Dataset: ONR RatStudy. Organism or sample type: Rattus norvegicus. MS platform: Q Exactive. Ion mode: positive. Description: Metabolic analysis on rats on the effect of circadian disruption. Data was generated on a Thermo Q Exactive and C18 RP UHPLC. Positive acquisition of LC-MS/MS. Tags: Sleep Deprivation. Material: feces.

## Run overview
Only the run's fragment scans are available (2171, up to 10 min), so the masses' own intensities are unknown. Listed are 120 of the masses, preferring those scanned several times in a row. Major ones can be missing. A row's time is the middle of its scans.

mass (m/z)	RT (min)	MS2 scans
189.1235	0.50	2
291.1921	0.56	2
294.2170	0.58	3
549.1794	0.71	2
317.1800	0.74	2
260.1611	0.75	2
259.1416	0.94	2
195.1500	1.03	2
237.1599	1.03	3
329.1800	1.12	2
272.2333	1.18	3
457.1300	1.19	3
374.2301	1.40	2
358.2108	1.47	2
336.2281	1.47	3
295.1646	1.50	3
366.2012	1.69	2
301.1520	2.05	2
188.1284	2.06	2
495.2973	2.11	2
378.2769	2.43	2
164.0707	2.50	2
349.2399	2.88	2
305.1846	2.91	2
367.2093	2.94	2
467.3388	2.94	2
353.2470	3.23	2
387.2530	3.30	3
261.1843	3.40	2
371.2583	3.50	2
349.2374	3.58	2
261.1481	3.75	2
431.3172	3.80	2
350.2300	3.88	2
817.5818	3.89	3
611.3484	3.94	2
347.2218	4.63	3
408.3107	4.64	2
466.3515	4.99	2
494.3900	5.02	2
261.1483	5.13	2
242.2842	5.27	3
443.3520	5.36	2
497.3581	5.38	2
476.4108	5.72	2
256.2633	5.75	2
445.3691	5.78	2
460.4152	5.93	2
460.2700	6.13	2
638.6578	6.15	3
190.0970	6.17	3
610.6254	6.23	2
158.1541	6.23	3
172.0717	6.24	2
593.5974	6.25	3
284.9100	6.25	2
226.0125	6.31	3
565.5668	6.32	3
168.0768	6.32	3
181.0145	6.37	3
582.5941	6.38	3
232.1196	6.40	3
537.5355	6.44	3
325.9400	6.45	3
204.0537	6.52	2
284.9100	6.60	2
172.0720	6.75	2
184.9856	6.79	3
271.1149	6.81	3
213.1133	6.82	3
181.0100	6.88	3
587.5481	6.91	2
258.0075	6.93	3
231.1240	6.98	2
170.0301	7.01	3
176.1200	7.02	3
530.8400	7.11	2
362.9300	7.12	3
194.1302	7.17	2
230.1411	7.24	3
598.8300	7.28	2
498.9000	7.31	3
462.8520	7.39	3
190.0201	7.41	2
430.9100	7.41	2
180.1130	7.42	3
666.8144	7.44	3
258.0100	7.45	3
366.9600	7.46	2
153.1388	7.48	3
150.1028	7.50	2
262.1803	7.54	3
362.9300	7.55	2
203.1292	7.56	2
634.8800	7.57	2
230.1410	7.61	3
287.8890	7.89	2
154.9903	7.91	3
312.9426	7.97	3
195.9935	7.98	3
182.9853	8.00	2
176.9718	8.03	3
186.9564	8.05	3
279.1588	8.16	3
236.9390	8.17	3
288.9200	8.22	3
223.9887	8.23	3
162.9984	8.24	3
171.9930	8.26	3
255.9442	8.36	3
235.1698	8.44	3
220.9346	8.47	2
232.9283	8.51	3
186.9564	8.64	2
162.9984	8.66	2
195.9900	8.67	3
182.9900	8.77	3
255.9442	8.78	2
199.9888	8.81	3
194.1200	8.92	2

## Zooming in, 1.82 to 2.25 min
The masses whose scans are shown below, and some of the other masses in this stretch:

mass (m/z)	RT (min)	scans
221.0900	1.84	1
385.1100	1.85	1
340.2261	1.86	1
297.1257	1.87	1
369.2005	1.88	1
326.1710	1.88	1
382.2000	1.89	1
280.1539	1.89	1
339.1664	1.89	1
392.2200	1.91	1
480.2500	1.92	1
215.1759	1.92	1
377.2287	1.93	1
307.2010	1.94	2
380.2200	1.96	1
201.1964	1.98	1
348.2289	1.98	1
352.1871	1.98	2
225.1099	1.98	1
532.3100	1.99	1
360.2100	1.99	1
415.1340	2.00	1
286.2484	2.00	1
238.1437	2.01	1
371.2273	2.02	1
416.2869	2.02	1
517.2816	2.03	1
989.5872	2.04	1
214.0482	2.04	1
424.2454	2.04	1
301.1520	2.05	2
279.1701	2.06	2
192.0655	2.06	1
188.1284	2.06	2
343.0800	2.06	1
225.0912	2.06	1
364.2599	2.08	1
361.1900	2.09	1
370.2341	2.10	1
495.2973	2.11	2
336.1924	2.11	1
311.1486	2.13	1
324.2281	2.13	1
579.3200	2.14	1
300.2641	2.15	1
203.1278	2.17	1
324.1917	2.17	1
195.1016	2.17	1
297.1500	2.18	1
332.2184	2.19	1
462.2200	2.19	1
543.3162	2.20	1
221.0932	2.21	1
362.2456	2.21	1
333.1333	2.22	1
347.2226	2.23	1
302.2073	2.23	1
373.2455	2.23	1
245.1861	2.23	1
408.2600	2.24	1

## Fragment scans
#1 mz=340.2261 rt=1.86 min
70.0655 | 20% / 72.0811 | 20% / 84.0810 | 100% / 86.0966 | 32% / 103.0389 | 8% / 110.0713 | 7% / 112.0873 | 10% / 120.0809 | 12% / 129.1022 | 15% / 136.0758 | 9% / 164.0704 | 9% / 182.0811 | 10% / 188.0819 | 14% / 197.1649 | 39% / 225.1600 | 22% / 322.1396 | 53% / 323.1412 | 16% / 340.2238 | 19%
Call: Fragments with one fitting formula: 120.0809 C8H10N+, 103.0389 C4H7O3+, 86.0966 C5H12N+, 84.0810 C5H10N+, 72.0811 C4H10N+, 70.0655 C4H8N+. Commonly read as 86.0966 (leucine or isoleucine immonium), 84.0810 (lysine or pipecolate immonium), 70.0655 (proline immonium), though other structures fit.

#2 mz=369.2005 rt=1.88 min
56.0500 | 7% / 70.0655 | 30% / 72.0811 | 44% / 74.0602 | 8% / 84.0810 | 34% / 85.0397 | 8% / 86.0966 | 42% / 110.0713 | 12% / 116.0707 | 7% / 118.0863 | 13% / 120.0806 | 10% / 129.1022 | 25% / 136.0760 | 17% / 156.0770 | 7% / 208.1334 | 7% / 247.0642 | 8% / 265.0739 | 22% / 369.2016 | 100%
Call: Fragments with one fitting formula: 120.0806 C8H10N+, 118.0863 C5H12NO2+, 116.0707 C5H10NO2+, 86.0966 C5H12N+, 85.0397 C3H5N2O+, 84.0810 C5H10N+, 74.0602 C3H8NO+, 72.0811 C4H10N+, 70.0655 C4H8N+, 56.0500 C3H6N+. Commonly read as 120.0806 (phenylalanine immonium), 86.0966 (leucine or isoleucine immonium), 84.0810 (lysine or pipecolate immonium), though other structures fit.

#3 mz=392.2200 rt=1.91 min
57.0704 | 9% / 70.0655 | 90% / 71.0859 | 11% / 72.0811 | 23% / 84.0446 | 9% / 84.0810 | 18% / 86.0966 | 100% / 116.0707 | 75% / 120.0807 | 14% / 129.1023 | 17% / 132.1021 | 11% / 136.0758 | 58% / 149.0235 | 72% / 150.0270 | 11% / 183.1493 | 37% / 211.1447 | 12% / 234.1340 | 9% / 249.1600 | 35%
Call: [M+H]+ of C20H29N3O5; a weak lead is Ile-Tyr-Pro, CCC(C)C(N)C(=O)NC(Cc1ccc(O)cc1)C(=O)N1CCCC1C(=O)O or something close to it. Confidence 0.52. Class: Carboxylic acids and derivatives.
Peak formulas, by exact mass:
- m/z 249.1600 C14H21N2O2+
- m/z 234.1340 C10H20NO5+
- m/z 211.1447 C11H19N2O2+
- m/z 183.1493 C10H19N2O+
- m/z 149.0235 C8H5O3+
- m/z 136.0758 C8H10NO+
- m/z 132.1021 C6H14NO2+
- m/z 129.1023 C6H13N2O+
- m/z 120.0807 C8H10N+
- m/z 116.0707 C5H10NO2+
- m/z 86.0966 C5H12N+
- m/z 84.0810 C5H10N+
- m/z 84.0446 C4H6NO+
- m/z 72.0811 C4H10N+
- m/z 71.0859 C5H11+
- m/z 70.0655 C4H8N+
- m/z 57.0704 C4H9+
Ranked candidates for C20H29N3O5 [M+H]+:
- Ile-Tyr-Pro, CCC(C)C(N)C(=O)NC(Cc1ccc(O)cc1)C(=O)N1CCCC1C(=O)O 0.11
- Leu-Tyr-Pro, CC(C)CC(N)C(=O)NC(Cc1ccc(O)cc1)C(=O)N1CCCC1C(=O)O 0.09
- not listed 0.80

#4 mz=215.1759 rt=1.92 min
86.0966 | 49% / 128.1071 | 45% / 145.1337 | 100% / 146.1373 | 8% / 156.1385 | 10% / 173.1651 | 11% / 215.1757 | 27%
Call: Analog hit: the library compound | CCC(=O)NCCCCCNC(C)=O | [M+H]+ | delta +14.0157 | +CH2. So [M+H]+ of C11H22N2O2. Probably one more CH2 (methylated form or homolog); the site is not known.
Peak formulas, by exact mass:
- m/z 215.1757 precursor
- m/z 173.1651 C9H21N2O+
- m/z 156.1385 C9H18NO+
- m/z 145.1337 C7H17N2O+
- m/z 128.1071 C7H14NO+
- m/z 86.0966 C5H12N+

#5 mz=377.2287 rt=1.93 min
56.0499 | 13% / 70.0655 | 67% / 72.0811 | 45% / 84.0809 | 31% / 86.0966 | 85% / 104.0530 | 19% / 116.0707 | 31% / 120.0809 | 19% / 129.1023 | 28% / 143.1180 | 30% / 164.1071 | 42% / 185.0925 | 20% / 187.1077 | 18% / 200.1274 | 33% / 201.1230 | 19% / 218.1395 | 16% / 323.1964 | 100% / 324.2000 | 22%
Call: Likely formula C17H32N2O7 ([M+H]+, ion C17H33N2O7+). Confidence 0.85.
Peak formulas, by exact mass:
- m/z 323.1964 C17H27N2O4+
- m/z 218.1395 C10H20NO4+
- m/z 201.1230 C9H17N2O3+
- m/z 200.1274 C10H18NO3+
- m/z 187.1077 C8H15N2O3+
- m/z 185.0925 C8H13N2O3+
- m/z 164.1071 C10H14NO+
- m/z 143.1180 C7H15N2O+
- m/z 129.1023 C6H13N2O+
- m/z 120.0809 C8H10N+
- m/z 116.0707 C5H10NO2+
- m/z 86.0966 C5H12N+
- m/z 84.0809 C5H10N+
- m/z 72.0811 C4H10N+
- m/z 70.0655 C4H8N+
- m/z 56.0499 C3H6N+

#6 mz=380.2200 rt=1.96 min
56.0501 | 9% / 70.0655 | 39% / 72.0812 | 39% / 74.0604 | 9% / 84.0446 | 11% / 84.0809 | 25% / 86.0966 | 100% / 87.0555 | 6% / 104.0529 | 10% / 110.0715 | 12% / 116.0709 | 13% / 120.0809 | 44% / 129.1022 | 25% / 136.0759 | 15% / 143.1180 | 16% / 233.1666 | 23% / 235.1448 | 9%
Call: Likely formula C19H29N3O5 ([M+H]+, ion C19H30N3O5+). Confidence 0.98.
Peak formulas, by exact mass:
- m/z 235.1448 C13H19N2O2+
- m/z 143.1180 C7H15N2O+
- m/z 136.0759 C8H10NO+
- m/z 129.1022 C6H13N2O+
- m/z 120.0809 C8H10N+
- m/z 116.0709 C5H10NO2+
- m/z 110.0715 C5H8N3+
- m/z 87.0555 C3H7N2O+
- m/z 86.0966 C5H12N+
- m/z 84.0809 C5H10N+
- m/z 84.0446 C4H6NO+
- m/z 74.0604 C3H8NO+
- m/z 72.0812 C4H10N+
- m/z 70.0655 C4H8N+
- m/z 56.0501 C3H6N+
Ranked candidates for C19H29N3O5 [M+H]+:
- Ile-Phe-Thr, CCC(C)C(N)C(=O)NC(Cc1ccccc1)C(=O)NC(C(=O)O)C(C)O 0.11
- Leu-Phe-Thr, CC(C)CC(N)C(=O)NC(Cc1ccccc1)C(=O)NC(C(=O)O)C(C)O 0.10
- not listed 0.79

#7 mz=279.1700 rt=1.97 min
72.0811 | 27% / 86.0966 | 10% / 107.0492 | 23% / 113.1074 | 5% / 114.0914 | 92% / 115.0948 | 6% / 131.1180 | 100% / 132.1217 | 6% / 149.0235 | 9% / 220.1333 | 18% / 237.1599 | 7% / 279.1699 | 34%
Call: Likely formula C15H22N2O3 ([M+H]+, ion C15H23N2O3+). Confidence 0.97.
Peak formulas, by exact mass:
- m/z 279.1699 precursor
- m/z 237.1599 C13H21N2O2+
- m/z 220.1333 C13H18NO2+
- m/z 149.0235 C8H5O3+
- m/z 131.1180 C6H15N2O+
- m/z 114.0914 C6H12NO+
- m/z 113.1074 C6H13N2+
- m/z 107.0492 C7H7O+
- m/z 86.0966 C5H12N+
- m/z 72.0811 C4H10N+
Ranked candidates for C15H22N2O3 [M+H]+:
- CC(=O)NCCCCNC(=O)CCc1ccccc1O (in silico) 0.13
- CC(=O)NCCCCNC(=O)CCc1ccc(O)cc1 (in silico) 0.03
- not listed 0.84

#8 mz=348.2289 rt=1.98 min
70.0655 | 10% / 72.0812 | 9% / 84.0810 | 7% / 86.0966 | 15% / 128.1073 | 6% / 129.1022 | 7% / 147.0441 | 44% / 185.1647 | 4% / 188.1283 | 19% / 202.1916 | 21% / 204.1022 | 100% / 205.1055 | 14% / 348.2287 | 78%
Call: Ion C19H30N3O3+; neutral C19H29N3O3, RDBE 7; structure open.
Peak formulas, by exact mass:
- m/z 348.2287 precursor
- m/z 204.1022 C12H14NO2+
- m/z 202.1916 C10H24N3O+
- m/z 188.1283 C9H18NO3+
- m/z 185.1647 C10H21N2O+
- m/z 147.0441 C9H7O2+
- m/z 129.1022 C6H13N2O+
- m/z 128.1073 C7H14NO+
- m/z 86.0966 C5H12N+
- m/z 84.0810 C5H10N+
- m/z 72.0812 C4H10N+
- m/z 70.0655 C4H8N+

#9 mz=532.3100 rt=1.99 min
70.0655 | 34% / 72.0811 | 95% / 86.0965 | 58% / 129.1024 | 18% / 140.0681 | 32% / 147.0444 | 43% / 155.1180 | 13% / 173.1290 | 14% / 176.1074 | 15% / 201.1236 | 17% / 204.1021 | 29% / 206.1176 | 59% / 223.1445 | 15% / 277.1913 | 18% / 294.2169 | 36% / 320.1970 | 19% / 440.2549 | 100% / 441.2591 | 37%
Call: Fragments with one fitting formula: 86.0965 C5H12N+, 72.0811 C4H10N+, 70.0655 C4H8N+. Commonly read as 86.0965 (leucine or isoleucine immonium), 70.0655 (proline immonium), though other structures fit.

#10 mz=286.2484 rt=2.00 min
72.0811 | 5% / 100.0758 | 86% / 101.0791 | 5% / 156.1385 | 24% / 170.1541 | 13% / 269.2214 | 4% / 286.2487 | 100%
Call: Likely formula C15H31N3O2 ([M+H]+, ion C15H32N3O2+). Confidence 0.89.
Peak formulas, by exact mass:
- m/z 286.2487 precursor
- m/z 269.2214 C15H29N2O2+
- m/z 170.1541 C10H20NO+
- m/z 156.1385 C9H18NO+
- m/z 100.0758 C5H10NO+
- m/z 72.0811 C4H10N+
Ranked candidates for C15H31N3O2 [M+H]+:
- CCCCCC(=O)NCCCCNCCCNC(C)=O (in silico) 0.09
- CC(=O)NCCCCNCCCNC(=O)C(C)C(C)C (in silico) 0.04
- CCCCCC(=O)NCCCNCCCCNC(C)=O (in silico) 0.04
- CC(=O)NCCCNCCCCNC(=O)C(C)C(C)C (in silico) 0.03
- not listed 0.80

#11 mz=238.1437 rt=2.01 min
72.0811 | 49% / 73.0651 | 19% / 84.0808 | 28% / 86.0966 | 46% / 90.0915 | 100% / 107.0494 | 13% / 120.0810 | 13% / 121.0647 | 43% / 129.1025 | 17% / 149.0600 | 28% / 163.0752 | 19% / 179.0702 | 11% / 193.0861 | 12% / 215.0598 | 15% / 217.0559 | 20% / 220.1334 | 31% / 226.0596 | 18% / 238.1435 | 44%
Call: Likely formula C13H19NO3 ([M+H]+, ion C13H20NO3+). Confidence 0.94.
Peak formulas, by exact mass:
- m/z 238.1435 precursor
- m/z 220.1334 C13H18NO2+
- m/z 193.0861 C11H13O3+
- m/z 179.0702 C10H11O3+
- m/z 163.0752 C10H11O2+
- m/z 149.0600 C9H9O2+
- m/z 121.0647 C8H9O+
- m/z 120.0810 C8H10N+
- m/z 107.0494 C7H7O+
- m/z 90.0915 C4H12NO+
- m/z 86.0966 C5H12N+
- m/z 84.0808 C5H10N+
- m/z 73.0651 C4H9O+
- m/z 72.0811 C4H10N+
Ranked candidates for C13H19NO3 [M+H]+:
- CC(C)(CO)NC(=O)CCc1ccccc1O 0.24
- CC(C)(N)COC(=O)CCc1ccccc1O (in silico) 0.06
- not listed 0.70

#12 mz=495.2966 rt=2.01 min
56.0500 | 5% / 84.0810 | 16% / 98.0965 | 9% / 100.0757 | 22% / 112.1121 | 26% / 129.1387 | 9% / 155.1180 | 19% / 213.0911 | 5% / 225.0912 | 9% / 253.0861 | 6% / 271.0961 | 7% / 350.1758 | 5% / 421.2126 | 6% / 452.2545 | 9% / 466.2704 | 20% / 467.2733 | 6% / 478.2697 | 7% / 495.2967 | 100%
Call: Likely formula C28H38N4O4 ([M+H]+, ion C28H39N4O4+). Confidence 0.98.
Peak formulas, by exact mass:
- m/z 495.2967 precursor
- m/z 478.2697 C28H36N3O4+
- m/z 466.2704 C27H36N3O4+
- m/z 452.2545 C26H34N3O4+
- m/z 421.2126 C25H29N2O4+
- m/z 350.1758 C22H24NO3+
- m/z 271.0961 C16H15O4+
- m/z 253.0861 C16H13O3+
- m/z 225.0912 C15H13O2+
- m/z 213.0911 C14H13O2+
- m/z 155.1180 C8H15N2O+
- m/z 129.1387 C7H17N2+
- m/z 112.1121 C7H14N+
- m/z 100.0757 C5H10NO+
- m/z 98.0965 C6H12N+
- m/z 84.0810 C5H10N+
- m/z 56.0500 C3H6N+
Ranked candidates for C28H38N4O4 [M+H]+:
- O=C1CC2NCCCNCCCCN(CCCN1)C(=O)CCc1ccc(O)c(c1)Oc1ccc2cc1 (in silico) 0.18
- not listed 0.82

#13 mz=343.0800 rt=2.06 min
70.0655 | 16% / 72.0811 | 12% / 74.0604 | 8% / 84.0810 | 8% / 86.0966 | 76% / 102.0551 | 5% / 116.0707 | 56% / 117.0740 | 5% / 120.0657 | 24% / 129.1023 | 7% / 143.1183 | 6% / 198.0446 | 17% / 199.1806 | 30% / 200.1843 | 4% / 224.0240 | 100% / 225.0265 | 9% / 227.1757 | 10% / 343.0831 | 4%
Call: Fragments with one fitting formula: 143.1183 C7H15N2O+, 120.0657 C4H10NO3+, 116.0707 C5H10NO2+, 86.0966 C5H12N+, 84.0810 C5H10N+, 74.0604 C3H8NO+, 72.0811 C4H10N+, 70.0655 C4H8N+. Commonly read as 86.0966 (leucine or isoleucine immonium), 70.0655 (proline immonium), though other structures fit.

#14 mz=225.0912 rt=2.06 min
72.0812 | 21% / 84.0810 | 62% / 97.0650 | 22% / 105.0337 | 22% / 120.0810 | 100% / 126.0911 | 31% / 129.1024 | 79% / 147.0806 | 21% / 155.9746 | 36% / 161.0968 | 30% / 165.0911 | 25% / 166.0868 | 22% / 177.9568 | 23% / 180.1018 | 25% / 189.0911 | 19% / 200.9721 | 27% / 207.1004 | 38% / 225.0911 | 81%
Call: Fragments with one fitting formula: 120.0810 C8H10N+, 84.0810 C5H10N+, 72.0812 C4H10N+. Commonly read as 120.0810 (phenylalanine immonium), 84.0810 (lysine or pipecolate immonium), though other structures fit.

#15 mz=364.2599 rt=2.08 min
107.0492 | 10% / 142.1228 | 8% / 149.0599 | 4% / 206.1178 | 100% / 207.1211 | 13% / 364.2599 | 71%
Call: Likely formula C20H33N3O3 ([M+H]+, ion C20H34N3O3+). Confidence 0.80.
Peak formulas, by exact mass:
- m/z 364.2599 precursor
- m/z 206.1178 C12H16NO2+
- m/z 149.0599 C9H9O2+
- m/z 142.1228 C8H16NO+
- m/z 107.0492 C7H7O+
Ranked candidates for C20H33N3O3 [M+H]+:
- CCCC(=O)NCCCCNCCCNC(=O)CCc1ccc(O)cc1 (in silico) 0.17
- not listed 0.83

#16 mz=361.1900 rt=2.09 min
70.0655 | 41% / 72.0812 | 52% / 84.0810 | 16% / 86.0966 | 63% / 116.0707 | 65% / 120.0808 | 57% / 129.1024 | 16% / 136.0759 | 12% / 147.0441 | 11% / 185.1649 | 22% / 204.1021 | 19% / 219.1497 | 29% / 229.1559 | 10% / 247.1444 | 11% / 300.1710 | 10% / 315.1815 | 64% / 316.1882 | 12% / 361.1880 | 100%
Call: Composition C18H25N4O4+; not identified further. Confidence 0.92.
Peak formulas, by exact mass:
- m/z 361.1880 precursor
- m/z 316.1882 C17H24N4O2+•
- m/z 315.1815 C17H23N4O2+
- m/z 300.1710 C17H22N3O2+
- m/z 247.1444 C14H19N2O2+
- m/z 229.1559 C11H21N2O3+
- m/z 219.1497 C13H19N2O+
- m/z 204.1021 C12H14NO2+
- m/z 185.1649 C10H21N2O+
- m/z 147.0441 C9H7O2+
- m/z 136.0759 C8H10NO+
- m/z 129.1024 C6H13N2O+
- m/z 120.0808 C8H10N+
- m/z 116.0707 C5H10NO2+
- m/z 86.0966 C5H12N+
- m/z 84.0810 C5H10N+
- m/z 72.0812 C4H10N+
- m/z 70.0655 C4H8N+

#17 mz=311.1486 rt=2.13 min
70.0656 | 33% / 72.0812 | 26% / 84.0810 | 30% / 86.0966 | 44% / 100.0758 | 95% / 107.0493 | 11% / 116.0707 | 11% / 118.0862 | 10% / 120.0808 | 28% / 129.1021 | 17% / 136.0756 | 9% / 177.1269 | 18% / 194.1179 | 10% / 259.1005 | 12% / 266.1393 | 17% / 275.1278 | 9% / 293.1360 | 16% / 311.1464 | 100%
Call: Fragments with one fitting formula: 120.0808 C8H10N+, 118.0862 C5H12NO2+, 116.0707 C5H10NO2+, 86.0966 C5H12N+, 84.0810 C5H10N+, 72.0812 C4H10N+, 70.0656 C4H8N+. Commonly read as 120.0808 (phenylalanine immonium), 86.0966 (leucine or isoleucine immonium), 84.0810 (lysine or pipecolate immonium), though other structures fit.

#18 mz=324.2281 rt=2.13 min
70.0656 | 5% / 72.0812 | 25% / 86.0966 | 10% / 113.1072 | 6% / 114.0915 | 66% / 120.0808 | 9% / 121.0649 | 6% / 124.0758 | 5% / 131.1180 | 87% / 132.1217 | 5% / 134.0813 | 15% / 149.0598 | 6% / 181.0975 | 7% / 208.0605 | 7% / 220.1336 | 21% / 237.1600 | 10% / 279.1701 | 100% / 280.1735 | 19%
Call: Composition C17H30N3O3+; not identified further. Another ion of the same compound would help confirm this. Confidence 0.94.
Peak formulas, by exact mass:
- m/z 279.1701 C15H23N2O3+
- m/z 237.1600 C13H21N2O2+
- m/z 220.1336 C13H18NO2+
- m/z 181.0975 C9H13N2O2+
- m/z 149.0598 C9H9O2+
- m/z 134.0813 C5H12NO3+
- m/z 131.1180 C6H15N2O+
- m/z 124.0758 C7H10NO+
- m/z 121.0649 C8H9O+
- m/z 120.0808 C8H10N+
- m/z 114.0915 C6H12NO+
- m/z 113.1072 C6H13N2+
- m/z 86.0966 C5H12N+
- m/z 72.0812 C4H10N+
- m/z 70.0656 C4H8N+

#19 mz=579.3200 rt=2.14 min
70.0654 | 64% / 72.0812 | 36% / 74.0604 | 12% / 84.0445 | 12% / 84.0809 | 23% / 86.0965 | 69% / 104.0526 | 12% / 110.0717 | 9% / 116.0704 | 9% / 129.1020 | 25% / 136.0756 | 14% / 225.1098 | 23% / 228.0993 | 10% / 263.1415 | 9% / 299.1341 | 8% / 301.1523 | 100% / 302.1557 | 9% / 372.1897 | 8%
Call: Fragments with one fitting formula: 116.0704 C5H10NO2+, 86.0965 C5H12N+, 84.0809 C5H10N+, 84.0445 C4H6NO+, 74.0604 C3H8NO+, 72.0812 C4H10N+, 70.0654 C4H8N+. Commonly read as 86.0965 (leucine or isoleucine immonium), 84.0809 (lysine or pipecolate immonium), 70.0654 (proline immonium), though other structures fit.

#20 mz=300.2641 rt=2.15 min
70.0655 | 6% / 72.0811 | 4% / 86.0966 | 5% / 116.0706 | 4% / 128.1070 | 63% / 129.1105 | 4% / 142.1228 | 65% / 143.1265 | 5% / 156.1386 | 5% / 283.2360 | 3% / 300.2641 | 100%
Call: Ion C16H34N3O2+; neutral C16H33N3O2, RDBE 2; structure open.
Peak formulas, by exact mass:
- m/z 300.2641 precursor
- m/z 156.1386 C9H18NO+
- m/z 142.1228 C8H16NO+
- m/z 128.1070 C7H14NO+
- m/z 116.0706 C5H10NO2+
- m/z 86.0966 C5H12N+
- m/z 72.0811 C4H10N+
- m/z 70.0655 C4H8N+

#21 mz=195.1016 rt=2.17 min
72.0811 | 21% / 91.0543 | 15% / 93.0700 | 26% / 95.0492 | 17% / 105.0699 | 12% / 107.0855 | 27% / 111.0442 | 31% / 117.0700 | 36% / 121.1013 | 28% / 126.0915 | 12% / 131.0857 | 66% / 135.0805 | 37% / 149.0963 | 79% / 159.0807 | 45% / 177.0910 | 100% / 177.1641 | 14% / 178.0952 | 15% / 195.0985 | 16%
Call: Composition C11H15O3+; not identified further. Confidence 1.00.
Peak formulas, by exact mass:
- m/z 177.0910 C11H13O2+
- m/z 159.0807 C11H11O+
- m/z 149.0963 C10H13O+
- m/z 135.0805 C9H11O+
- m/z 131.0857 C10H11+
- m/z 121.1013 C9H13+
- m/z 117.0700 C9H9+
- m/z 111.0442 C6H7O2+
- m/z 107.0855 C8H11+
- m/z 105.0699 C8H9+
- m/z 95.0492 C6H7O+
- m/z 93.0700 C7H9+
- m/z 91.0543 C7H7+

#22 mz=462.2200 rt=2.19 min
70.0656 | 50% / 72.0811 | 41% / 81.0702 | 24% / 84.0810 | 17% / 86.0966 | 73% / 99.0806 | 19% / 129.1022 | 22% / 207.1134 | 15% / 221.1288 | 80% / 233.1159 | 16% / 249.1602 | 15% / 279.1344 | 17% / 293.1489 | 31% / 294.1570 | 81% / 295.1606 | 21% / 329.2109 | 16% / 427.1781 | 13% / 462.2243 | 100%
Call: Fragments with one fitting formula: 86.0966 C5H12N+, 84.0810 C5H10N+, 81.0702 C6H9+, 72.0811 C4H10N+, 70.0656 C4H8N+. Commonly read as 86.0966 (leucine or isoleucine immonium), 84.0810 (lysine or pipecolate immonium), 70.0656 (proline immonium), though other structures fit.

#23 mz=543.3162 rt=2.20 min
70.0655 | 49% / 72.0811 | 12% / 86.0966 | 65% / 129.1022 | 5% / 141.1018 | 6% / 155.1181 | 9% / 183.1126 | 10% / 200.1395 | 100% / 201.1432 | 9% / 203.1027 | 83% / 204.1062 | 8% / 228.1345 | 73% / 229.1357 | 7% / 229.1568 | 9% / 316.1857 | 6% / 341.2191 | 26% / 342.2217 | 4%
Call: Likely formula C24H42N6O8 ([M+H]+, ion C24H43N6O8+). Confidence 0.99. Class: Polypeptides.
Peak formulas, by exact mass:
- m/z 228.1345 C10H18N3O3+
- m/z 203.1027 C8H15N2O4+
- m/z 200.1395 C9H18N3O2+
- m/z 183.1126 C9H15N2O2+
- m/z 155.1181 C8H15N2O+
- m/z 141.1018 C7H13N2O+
- m/z 129.1022 C6H13N2O+
- m/z 86.0966 C5H12N+
- m/z 72.0811 C4H10N+
- m/z 70.0655 C4H8N+

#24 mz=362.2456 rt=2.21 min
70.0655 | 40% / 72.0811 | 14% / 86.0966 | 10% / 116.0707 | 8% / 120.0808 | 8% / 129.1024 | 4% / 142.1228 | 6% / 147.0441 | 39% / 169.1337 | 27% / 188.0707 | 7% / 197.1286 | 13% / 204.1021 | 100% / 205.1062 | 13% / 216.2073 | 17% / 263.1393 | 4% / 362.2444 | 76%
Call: Ranked ion formulas (unconfirmed): C20H32N3O3+ 0.13. Fragments with one fitting formula: 120.0808 C8H10N+, 116.0707 C5H10NO2+, 86.0966 C5H12N+, 72.0811 C4H10N+, 70.0655 C4H8N+. Commonly read as 70.0655 (proline immonium), though other structures fit.

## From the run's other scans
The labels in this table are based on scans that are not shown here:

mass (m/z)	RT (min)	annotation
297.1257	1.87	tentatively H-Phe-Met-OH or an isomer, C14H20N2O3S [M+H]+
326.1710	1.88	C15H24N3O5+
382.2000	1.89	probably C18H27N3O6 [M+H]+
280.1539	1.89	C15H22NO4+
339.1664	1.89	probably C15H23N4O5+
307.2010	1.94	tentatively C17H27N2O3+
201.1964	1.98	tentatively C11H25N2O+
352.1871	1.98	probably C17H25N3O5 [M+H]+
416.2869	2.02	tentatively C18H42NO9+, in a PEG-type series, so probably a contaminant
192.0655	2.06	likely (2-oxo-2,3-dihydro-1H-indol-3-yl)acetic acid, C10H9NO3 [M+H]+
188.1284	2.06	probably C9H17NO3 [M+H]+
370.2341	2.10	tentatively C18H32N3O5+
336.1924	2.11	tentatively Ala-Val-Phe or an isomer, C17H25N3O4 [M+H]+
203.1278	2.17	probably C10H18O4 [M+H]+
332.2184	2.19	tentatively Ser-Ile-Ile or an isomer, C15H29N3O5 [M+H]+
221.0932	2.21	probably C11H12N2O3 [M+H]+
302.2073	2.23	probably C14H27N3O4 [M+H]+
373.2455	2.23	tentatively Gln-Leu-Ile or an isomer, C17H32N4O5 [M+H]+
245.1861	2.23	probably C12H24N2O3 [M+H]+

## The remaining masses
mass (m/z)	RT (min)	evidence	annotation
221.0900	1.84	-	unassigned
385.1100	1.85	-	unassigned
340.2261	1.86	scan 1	unassigned
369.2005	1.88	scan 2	unassigned
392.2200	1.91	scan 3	tentatively Ile-Tyr-Pro or an isomer, C20H29N3O5 [M+H]+
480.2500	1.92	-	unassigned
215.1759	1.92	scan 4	probably C11H22N2O2 [M+H]+
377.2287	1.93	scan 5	probably C17H32N2O7 [M+H]+
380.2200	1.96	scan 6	probably C19H29N3O5 [M+H]+
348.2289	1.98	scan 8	C19H30N3O3+
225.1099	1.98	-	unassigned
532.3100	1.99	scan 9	unassigned
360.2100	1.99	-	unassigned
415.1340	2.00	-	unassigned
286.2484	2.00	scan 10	probably C15H31N3O2 [M+H]+
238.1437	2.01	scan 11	probably C13H19NO3 [M+H]+
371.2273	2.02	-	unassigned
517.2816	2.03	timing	probably [M+Na]+ of the molecule that gives 495.2973 (C28H38N4O4)
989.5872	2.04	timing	probably [2M+H]+ of the molecule that gives 495.2973 (C28H38N4O4)
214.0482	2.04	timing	probably [M+Na]+ of the molecule that gives 192.0655 (likely (2-oxo-2,3-dihydro-1H-indol-3-yl)acetic acid)
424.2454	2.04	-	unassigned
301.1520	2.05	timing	probably [M+Na]+ of the molecule that gives 279.1701 (C15H22N2O3)
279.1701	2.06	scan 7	probably C15H22N2O3 [M+H]+
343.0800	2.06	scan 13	unassigned
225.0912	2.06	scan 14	unassigned
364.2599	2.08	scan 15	probably C20H33N3O3 [M+H]+
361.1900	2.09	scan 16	C18H25N4O4+
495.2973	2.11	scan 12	probably C28H38N4O4 [M+H]+
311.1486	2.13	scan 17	unassigned
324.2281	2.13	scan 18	probably C17H30N3O3+
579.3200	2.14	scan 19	unassigned
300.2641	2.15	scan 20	C16H34N3O2+
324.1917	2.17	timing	probably [M+Na]+ of the molecule that gives 302.2073 (C14H27N3O4)
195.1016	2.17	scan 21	C11H15O3+
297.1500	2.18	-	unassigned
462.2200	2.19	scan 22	unassigned
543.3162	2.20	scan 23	probably C24H42N6O8 [M+H]+
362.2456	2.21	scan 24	unassigned
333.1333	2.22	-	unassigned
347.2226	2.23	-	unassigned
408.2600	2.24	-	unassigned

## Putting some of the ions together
- At 2.06 min, 2 masses probably come from one molecule, C15H22N2O3: 279.1701 [M+H]+ and 301.1520 [M+Na]+.
- At 2.06 min, 2 masses probably come from one molecule, likely (2-oxo-2,3-dihydro-1H-indol-3-yl)acetic acid (C10H9NO3): 192.0655 [M+H]+ and 214.0482 [M+Na]+.
- At 2.11 min, 3 masses probably come from one molecule, C28H38N4O4: 495.2973 [M+H]+, 517.2816 [M+Na]+ and 989.5872 [2M+H]+.
- At 2.23 min, 2 masses probably come from one molecule, C14H27N3O4: 302.2073 [M+H]+ and 324.1917 [M+Na]+.